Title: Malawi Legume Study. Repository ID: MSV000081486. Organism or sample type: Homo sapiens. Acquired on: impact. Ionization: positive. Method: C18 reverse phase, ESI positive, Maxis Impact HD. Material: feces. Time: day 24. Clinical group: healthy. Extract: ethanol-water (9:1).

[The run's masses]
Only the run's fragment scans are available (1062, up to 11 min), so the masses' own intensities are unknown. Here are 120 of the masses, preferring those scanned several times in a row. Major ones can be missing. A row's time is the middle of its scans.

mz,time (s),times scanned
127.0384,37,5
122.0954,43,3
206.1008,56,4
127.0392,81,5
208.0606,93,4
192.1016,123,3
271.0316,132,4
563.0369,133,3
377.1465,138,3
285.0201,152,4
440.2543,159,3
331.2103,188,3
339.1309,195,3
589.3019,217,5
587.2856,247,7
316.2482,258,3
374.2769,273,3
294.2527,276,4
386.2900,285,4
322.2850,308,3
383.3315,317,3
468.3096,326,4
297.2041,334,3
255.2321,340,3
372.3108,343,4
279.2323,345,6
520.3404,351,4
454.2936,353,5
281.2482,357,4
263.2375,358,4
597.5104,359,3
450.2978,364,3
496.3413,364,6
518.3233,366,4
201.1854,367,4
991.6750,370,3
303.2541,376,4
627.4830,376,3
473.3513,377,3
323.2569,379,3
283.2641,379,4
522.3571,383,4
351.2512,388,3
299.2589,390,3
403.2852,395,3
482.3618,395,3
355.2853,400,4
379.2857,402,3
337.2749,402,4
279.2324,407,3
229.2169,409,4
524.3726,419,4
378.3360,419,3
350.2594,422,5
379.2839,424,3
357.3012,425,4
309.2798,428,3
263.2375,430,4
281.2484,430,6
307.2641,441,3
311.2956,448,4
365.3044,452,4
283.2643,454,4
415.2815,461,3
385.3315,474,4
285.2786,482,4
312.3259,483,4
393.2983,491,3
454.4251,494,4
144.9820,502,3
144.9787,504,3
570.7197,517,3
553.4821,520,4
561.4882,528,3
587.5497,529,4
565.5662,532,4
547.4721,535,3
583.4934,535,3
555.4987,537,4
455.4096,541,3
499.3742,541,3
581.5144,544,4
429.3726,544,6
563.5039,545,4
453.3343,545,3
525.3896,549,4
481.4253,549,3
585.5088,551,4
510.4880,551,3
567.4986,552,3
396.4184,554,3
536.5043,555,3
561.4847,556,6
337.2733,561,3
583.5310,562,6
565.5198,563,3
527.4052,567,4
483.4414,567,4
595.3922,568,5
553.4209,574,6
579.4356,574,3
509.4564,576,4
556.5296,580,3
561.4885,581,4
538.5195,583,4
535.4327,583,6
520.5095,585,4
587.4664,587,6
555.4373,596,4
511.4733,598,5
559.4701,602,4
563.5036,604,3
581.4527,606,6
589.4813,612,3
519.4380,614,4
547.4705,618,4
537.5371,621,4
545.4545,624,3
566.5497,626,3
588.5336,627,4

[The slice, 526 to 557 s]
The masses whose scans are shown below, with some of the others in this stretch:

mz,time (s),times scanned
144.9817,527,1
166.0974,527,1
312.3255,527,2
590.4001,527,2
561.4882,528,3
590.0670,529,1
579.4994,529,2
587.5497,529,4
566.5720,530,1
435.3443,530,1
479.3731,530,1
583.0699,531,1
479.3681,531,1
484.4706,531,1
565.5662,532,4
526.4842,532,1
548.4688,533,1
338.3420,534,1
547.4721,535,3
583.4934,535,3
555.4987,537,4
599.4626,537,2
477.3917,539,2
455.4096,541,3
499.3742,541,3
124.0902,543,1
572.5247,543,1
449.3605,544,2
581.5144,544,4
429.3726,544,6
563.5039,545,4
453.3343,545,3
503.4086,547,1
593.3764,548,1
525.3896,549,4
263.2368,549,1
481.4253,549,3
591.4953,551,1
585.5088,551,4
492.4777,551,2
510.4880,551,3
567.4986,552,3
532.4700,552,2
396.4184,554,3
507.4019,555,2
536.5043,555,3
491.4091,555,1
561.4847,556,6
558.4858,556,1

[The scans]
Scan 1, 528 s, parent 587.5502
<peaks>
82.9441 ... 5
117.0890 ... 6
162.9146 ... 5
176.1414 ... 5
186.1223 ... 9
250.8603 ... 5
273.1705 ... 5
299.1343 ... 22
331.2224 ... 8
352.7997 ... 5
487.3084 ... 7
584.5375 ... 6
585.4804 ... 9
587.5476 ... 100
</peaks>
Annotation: Ion formula probably C36H72N2NaO2+. This ion alone may not settle the call.

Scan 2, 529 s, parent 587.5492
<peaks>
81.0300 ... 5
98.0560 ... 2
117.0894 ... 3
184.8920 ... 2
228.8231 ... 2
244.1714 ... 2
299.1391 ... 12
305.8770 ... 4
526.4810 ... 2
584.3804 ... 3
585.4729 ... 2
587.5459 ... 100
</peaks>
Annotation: Ion formula probably C36H72N2NaO2+. This ion alone may not settle the call.

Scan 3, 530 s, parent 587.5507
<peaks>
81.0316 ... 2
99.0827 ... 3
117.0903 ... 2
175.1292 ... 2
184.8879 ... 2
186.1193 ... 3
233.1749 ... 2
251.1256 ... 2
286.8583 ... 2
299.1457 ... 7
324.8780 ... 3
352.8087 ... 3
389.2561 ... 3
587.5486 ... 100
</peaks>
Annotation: Ion formula probably C36H72N2NaO2+. This ion alone may not settle the call.

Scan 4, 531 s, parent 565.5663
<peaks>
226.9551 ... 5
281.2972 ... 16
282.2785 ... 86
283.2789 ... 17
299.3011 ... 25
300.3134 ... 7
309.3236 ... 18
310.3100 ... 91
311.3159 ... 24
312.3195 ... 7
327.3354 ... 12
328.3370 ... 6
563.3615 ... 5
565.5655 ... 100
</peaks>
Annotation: Likely N-[2-(hexadecanoylamino)ethyl]octadecanamide, CCCCCCCCCCCCCCCCCC(=O)NCCNC(=O)CCCCCCCCCCCCCCC or a close isomer (C36H72N2O2, [M+H]+). A better scan would help confirm this. Confidence 0.74.

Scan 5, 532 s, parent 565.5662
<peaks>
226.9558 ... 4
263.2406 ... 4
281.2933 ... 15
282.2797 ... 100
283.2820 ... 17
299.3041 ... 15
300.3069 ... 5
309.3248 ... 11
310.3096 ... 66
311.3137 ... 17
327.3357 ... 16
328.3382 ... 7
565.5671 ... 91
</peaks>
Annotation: Likely N-[2-(hexadecanoylamino)ethyl]octadecanamide, CCCCCCCCCCCCCCCCCC(=O)NCCNC(=O)CCCCCCCCCCCCCCC or a close isomer (C36H72N2O2, [M+H]+). Confidence 0.72.

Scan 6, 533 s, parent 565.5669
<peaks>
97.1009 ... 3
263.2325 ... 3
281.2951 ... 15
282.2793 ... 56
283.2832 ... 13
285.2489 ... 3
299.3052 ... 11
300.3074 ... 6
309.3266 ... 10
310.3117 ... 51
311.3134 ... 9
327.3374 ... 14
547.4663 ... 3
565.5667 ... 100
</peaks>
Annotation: Likely N-[2-(hexadecanoylamino)ethyl]octadecanamide, CCCCCCCCCCCCCCCCCC(=O)NCCNC(=O)CCCCCCCCCCCCCCC or a close isomer (C36H72N2O2, [M+H]+). Confidence 0.71.

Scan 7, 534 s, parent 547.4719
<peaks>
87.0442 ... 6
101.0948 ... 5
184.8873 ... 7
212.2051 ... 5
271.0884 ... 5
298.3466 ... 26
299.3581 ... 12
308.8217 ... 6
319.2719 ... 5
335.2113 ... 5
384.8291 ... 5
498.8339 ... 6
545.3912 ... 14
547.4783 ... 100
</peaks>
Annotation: Fragments with one fitting formula: 87.0442 C4H7O2+.

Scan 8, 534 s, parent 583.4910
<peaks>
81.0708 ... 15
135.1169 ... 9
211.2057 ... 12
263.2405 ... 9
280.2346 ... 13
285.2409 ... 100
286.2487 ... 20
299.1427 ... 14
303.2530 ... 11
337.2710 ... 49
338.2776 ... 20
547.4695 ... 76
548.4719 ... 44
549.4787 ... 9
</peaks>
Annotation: Precursor loses 2 H2O to 547.4695. Fragments with one fitting formula: 135.1169 C10H15+, 81.0708 C6H9+.

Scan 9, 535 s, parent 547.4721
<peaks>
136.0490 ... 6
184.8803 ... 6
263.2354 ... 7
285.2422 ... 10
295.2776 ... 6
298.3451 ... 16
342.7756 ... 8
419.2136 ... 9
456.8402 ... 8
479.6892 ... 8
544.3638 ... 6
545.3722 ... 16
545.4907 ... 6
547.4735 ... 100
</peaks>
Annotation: Ion formula probably C33H64NaO4+. This ion alone may not settle the call.

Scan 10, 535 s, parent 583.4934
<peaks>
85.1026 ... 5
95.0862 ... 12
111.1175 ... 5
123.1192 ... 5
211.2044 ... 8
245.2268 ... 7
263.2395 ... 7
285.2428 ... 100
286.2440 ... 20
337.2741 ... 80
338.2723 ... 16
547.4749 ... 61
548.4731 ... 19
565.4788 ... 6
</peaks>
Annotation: Fragments with one fitting formula: 111.1175 C8H15+, 95.0862 C7H11+. Candidate ion formulas, none certain: C35H67O6+, score 0.68. The first would be C35H66O6 as [M+H]+.

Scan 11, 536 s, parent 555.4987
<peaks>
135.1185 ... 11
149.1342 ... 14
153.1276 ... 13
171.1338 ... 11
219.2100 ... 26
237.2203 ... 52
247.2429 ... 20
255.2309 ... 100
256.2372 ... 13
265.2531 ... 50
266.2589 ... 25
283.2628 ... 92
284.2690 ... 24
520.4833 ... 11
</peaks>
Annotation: Tentatively 11-(11-hydroxyhexadecanoyloxy)octadecanoic acid, CCCCCCCC(CCCCCCCCCC(=O)O)OC(=O)CCCCCCCCCC(O)CCCCC or a related isomer (C34H66O5, [M+H]+). Confidence 0.52. Class: Fatty Acyls.

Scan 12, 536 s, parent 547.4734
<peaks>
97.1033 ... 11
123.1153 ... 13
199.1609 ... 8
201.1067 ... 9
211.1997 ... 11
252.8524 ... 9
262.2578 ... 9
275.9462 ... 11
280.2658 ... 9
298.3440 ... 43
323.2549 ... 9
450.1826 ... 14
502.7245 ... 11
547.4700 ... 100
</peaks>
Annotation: No confident match or formula.

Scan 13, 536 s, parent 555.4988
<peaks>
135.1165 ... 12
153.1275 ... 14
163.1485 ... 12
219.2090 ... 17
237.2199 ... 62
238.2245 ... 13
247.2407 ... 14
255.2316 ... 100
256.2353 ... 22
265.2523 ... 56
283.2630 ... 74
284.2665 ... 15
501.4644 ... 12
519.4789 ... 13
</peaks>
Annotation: Precursor loses 2 H2O to 519.4789, 3 H2O to 501.4644. Tentatively 11-(11-hydroxyhexadecanoyloxy)octadecanoic acid, CCCCCCCC(CCCCCCCCCC(=O)O)OC(=O)CCCCCCCCCC(O)CCCCC or a related isomer (C34H66O5, [M+H]+). Confidence 0.52.

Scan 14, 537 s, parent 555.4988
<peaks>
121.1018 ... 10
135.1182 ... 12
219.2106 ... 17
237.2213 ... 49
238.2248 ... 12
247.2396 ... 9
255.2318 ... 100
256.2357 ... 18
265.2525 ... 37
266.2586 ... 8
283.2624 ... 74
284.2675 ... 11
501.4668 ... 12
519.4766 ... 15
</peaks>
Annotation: Precursor loses 2 H2O to 519.4766, 3 H2O to 501.4668. Tentatively 11-(11-hydroxyhexadecanoyloxy)octadecanoic acid, CCCCCCCC(CCCCCCCCCC(=O)O)OC(=O)CCCCCCCCCC(O)CCCCC or a related isomer (C34H66O5, [M+H]+). Confidence 0.52. Class: Fatty Acyls.

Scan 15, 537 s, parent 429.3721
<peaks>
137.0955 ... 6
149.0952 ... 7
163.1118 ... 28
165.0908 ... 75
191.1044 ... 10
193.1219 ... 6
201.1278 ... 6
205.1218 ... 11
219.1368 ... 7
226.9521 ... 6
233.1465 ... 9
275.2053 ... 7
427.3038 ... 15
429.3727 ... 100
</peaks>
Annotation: Ion formula C29H49O2+; adduct and structure open. A better scan would help confirm this. Confidence 0.97.

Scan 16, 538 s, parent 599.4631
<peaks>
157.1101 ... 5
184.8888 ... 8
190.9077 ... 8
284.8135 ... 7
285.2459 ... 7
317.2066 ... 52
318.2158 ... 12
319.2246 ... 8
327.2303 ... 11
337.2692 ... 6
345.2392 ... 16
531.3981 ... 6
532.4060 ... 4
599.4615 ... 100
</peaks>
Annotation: Appears at about the same time as scan 11, and the two masses fit one molecule, C34H66O5, as [M+H]+ there and [M+2Na-H]+ here. Without that clue: Precursor loses C5H8 to 531.3981. Ion formula probably C36H64NaO5+. A better scan would help confirm this.

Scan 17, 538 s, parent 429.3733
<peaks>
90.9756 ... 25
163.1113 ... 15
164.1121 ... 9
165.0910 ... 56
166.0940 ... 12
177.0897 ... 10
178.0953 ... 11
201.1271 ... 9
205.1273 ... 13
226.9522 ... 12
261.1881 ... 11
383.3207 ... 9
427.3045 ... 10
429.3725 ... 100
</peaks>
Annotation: Ion formula C29H49O2+; adduct and structure open.

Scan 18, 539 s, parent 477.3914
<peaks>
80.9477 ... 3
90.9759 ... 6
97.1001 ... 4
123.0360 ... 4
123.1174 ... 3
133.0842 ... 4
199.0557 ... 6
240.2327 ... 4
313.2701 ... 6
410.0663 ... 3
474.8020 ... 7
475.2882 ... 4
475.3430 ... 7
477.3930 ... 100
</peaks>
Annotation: Ion formula C28H54NaO4+; adduct and structure open. This ion alone may not settle the call.

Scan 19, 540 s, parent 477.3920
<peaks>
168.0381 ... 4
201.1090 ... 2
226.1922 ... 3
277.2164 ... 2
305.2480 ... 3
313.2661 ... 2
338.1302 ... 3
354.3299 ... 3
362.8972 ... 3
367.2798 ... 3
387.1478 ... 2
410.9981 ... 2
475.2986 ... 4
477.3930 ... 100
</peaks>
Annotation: Ion formula C28H54NaO4+; adduct and structure open. This ion alone may not settle the call.

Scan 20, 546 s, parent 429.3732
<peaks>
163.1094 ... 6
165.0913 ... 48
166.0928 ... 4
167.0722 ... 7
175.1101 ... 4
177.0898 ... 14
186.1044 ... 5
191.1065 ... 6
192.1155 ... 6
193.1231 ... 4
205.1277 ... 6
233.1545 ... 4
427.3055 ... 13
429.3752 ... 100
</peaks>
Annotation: Ion formula C29H49O2+; adduct and structure open. Confidence 0.96.

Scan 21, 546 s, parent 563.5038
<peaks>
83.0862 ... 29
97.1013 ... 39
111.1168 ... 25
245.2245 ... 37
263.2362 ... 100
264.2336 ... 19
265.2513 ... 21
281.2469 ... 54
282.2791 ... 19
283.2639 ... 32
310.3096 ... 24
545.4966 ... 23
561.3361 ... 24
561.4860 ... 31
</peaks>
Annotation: Ion formula C36H67O4+; adduct and structure open. Confidence 1.00.

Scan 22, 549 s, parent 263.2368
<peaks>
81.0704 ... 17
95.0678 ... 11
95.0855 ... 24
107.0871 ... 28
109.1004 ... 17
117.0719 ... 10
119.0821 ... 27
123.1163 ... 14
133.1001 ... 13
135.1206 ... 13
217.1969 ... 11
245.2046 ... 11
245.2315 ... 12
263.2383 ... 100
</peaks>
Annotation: Ion formula C18H31O+; adduct and structure open.

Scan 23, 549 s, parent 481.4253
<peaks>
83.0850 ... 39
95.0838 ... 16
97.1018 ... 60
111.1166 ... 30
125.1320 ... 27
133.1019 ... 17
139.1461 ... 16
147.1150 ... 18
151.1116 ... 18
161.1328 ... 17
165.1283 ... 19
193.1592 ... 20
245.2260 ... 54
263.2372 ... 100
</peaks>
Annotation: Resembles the [M+H]+ spectrum of *OC(CC=CCCCCCCCC(=O)O)CCCCCC with * = one 17:1 acyl chain (m/z 549.4877); the precursor differs by -C5H8. 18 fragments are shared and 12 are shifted. That gives C30H56O4 ([M+H]+). The link is tentative.

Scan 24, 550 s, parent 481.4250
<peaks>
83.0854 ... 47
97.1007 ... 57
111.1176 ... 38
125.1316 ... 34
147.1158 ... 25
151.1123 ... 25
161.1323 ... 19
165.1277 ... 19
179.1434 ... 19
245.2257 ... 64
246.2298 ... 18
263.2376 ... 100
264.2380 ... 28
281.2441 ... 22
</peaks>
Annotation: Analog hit: *OC(CC=CCCCCCCCC(=O)O)CCCCCC with * = one 16:1 acyl chain | [M+H]+ | delta -54.0470 | -C4H6. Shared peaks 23, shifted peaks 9. So [M+H]+ of C30H56O4. Treat the relationship as a lead only.

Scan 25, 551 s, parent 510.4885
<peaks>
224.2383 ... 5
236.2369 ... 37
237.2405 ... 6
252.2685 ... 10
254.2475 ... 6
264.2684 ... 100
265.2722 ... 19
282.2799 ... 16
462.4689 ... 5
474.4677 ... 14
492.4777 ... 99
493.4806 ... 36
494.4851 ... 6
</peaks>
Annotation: [M+H]+ of Cer 32:1;O2, C32H63NO3 (rule-based lipid annotation). Only the total of carbons and double bonds is known.

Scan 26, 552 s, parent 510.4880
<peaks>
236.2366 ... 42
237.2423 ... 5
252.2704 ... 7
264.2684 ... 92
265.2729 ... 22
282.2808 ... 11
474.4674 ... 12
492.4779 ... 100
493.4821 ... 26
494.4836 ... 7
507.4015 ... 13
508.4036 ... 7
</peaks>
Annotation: Lipid: Cer 32:1;O2 (C32H63NO3, [M+H]+). Only the total of carbons and double bonds is known.

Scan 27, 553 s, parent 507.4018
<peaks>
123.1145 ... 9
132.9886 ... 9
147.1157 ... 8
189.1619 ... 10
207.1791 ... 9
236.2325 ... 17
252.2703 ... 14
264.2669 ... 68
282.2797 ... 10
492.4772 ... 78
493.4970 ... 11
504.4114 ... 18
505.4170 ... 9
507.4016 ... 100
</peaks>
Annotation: Unassigned.

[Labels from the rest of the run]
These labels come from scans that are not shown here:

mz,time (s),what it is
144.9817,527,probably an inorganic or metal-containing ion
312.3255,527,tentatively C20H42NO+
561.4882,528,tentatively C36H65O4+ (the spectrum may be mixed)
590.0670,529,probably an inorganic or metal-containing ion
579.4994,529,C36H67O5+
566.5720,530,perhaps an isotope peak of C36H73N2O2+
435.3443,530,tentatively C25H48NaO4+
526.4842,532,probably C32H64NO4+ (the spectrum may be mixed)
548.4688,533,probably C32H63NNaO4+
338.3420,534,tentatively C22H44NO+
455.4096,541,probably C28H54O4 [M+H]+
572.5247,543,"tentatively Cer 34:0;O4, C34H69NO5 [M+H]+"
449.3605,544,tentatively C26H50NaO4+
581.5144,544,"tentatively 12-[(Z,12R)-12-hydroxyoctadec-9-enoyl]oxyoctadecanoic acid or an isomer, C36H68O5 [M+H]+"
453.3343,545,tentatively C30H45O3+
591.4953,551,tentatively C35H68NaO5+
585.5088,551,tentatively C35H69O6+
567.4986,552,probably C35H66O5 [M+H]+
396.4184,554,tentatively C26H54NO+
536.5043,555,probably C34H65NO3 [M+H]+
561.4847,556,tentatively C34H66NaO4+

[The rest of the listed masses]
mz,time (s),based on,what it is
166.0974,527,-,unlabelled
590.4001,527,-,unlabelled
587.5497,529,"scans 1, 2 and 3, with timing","probably [M+Na]+ of the molecule that gives 565.5662 (likely N-[2-(hexadecanoylamino)ethyl]octadecanamide or an isomer), usually a lab contaminant"
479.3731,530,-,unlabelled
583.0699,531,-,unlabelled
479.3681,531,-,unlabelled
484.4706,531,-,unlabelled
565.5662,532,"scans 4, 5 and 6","likely N-[2-(hexadecanoylamino)ethyl]octadecanamide or an isomer, C36H72N2O2 [M+H]+, usually a lab contaminant"
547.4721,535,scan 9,tentatively C33H64NaO4+
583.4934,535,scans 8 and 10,unlabelled
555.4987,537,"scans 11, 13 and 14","tentatively 11-(11-hydroxyhexadecanoyloxy)octadecanoic acid or an isomer, C34H66O5 [M+H]+"
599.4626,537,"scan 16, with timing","tentatively C36H64NaO5+, though it may just be [M+2Na-H]+ of the molecule that gives 555.4987 (C34H66O5)"
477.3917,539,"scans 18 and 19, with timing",probably [M+Na]+ of the molecule that gives 455.4096 (C28H54O4)
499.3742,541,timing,probably [M+2Na-H]+ of the molecule that gives 455.4096 (C28H54O4)
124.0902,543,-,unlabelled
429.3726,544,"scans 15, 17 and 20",probably C29H49O2+
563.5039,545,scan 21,C36H67O4+
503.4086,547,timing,probably [M+Na]+ of the molecule that gives 481.4253 (C30H56O4)
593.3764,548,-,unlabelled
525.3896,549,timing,probably [M+2Na-H]+ of the molecule that gives 481.4253 (C30H56O4)
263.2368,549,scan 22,probably C18H31O+
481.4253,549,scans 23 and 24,probably C30H56O4 [M+H]+
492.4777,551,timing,probably [M+H-H2O]+ of the molecule that gives 510.4880 (Cer 32:1;O2)
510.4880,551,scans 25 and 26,"Cer 32:1;O2, C32H63NO3 [M+H]+"
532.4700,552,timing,probably [M+Na]+ of the molecule that gives 510.4880 (Cer 32:1;O2)
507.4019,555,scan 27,unlabelled
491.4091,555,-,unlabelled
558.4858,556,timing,probably [M+Na]+ of the molecule that gives 536.5043 (C34H65NO3)

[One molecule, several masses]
- At 532 s, 2 masses probably come from one molecule, likely N-[2-(hexadecanoylamino)ethyl]octadecanamide or an isomer (C36H72N2O2), usually a lab contaminant: 565.5662 [M+H]+ and 587.5497 [M+Na]+.
- At 541 s, 3 masses probably come from one molecule, C28H54O4: 455.4096 [M+H]+, 477.3917 [M+Na]+ and 499.3742 [M+2Na-H]+.
- At 549 s, 3 masses probably come from one molecule, C30H56O4: 481.4253 [M+H]+, 503.4086 [M+Na]+ and 525.3896 [M+2Na-H]+.
- At 551 s, 3 masses probably come from one molecule, Cer 32:1;O2 (C32H63NO3): 510.4880 [M+H]+, 532.4700 [M+Na]+ and 492.4777 [M+H-H2O]+.
- At 555 s, 2 masses probably come from one molecule, C34H65NO3: 536.5043 [M+H]+ and 558.4858 [M+Na]+.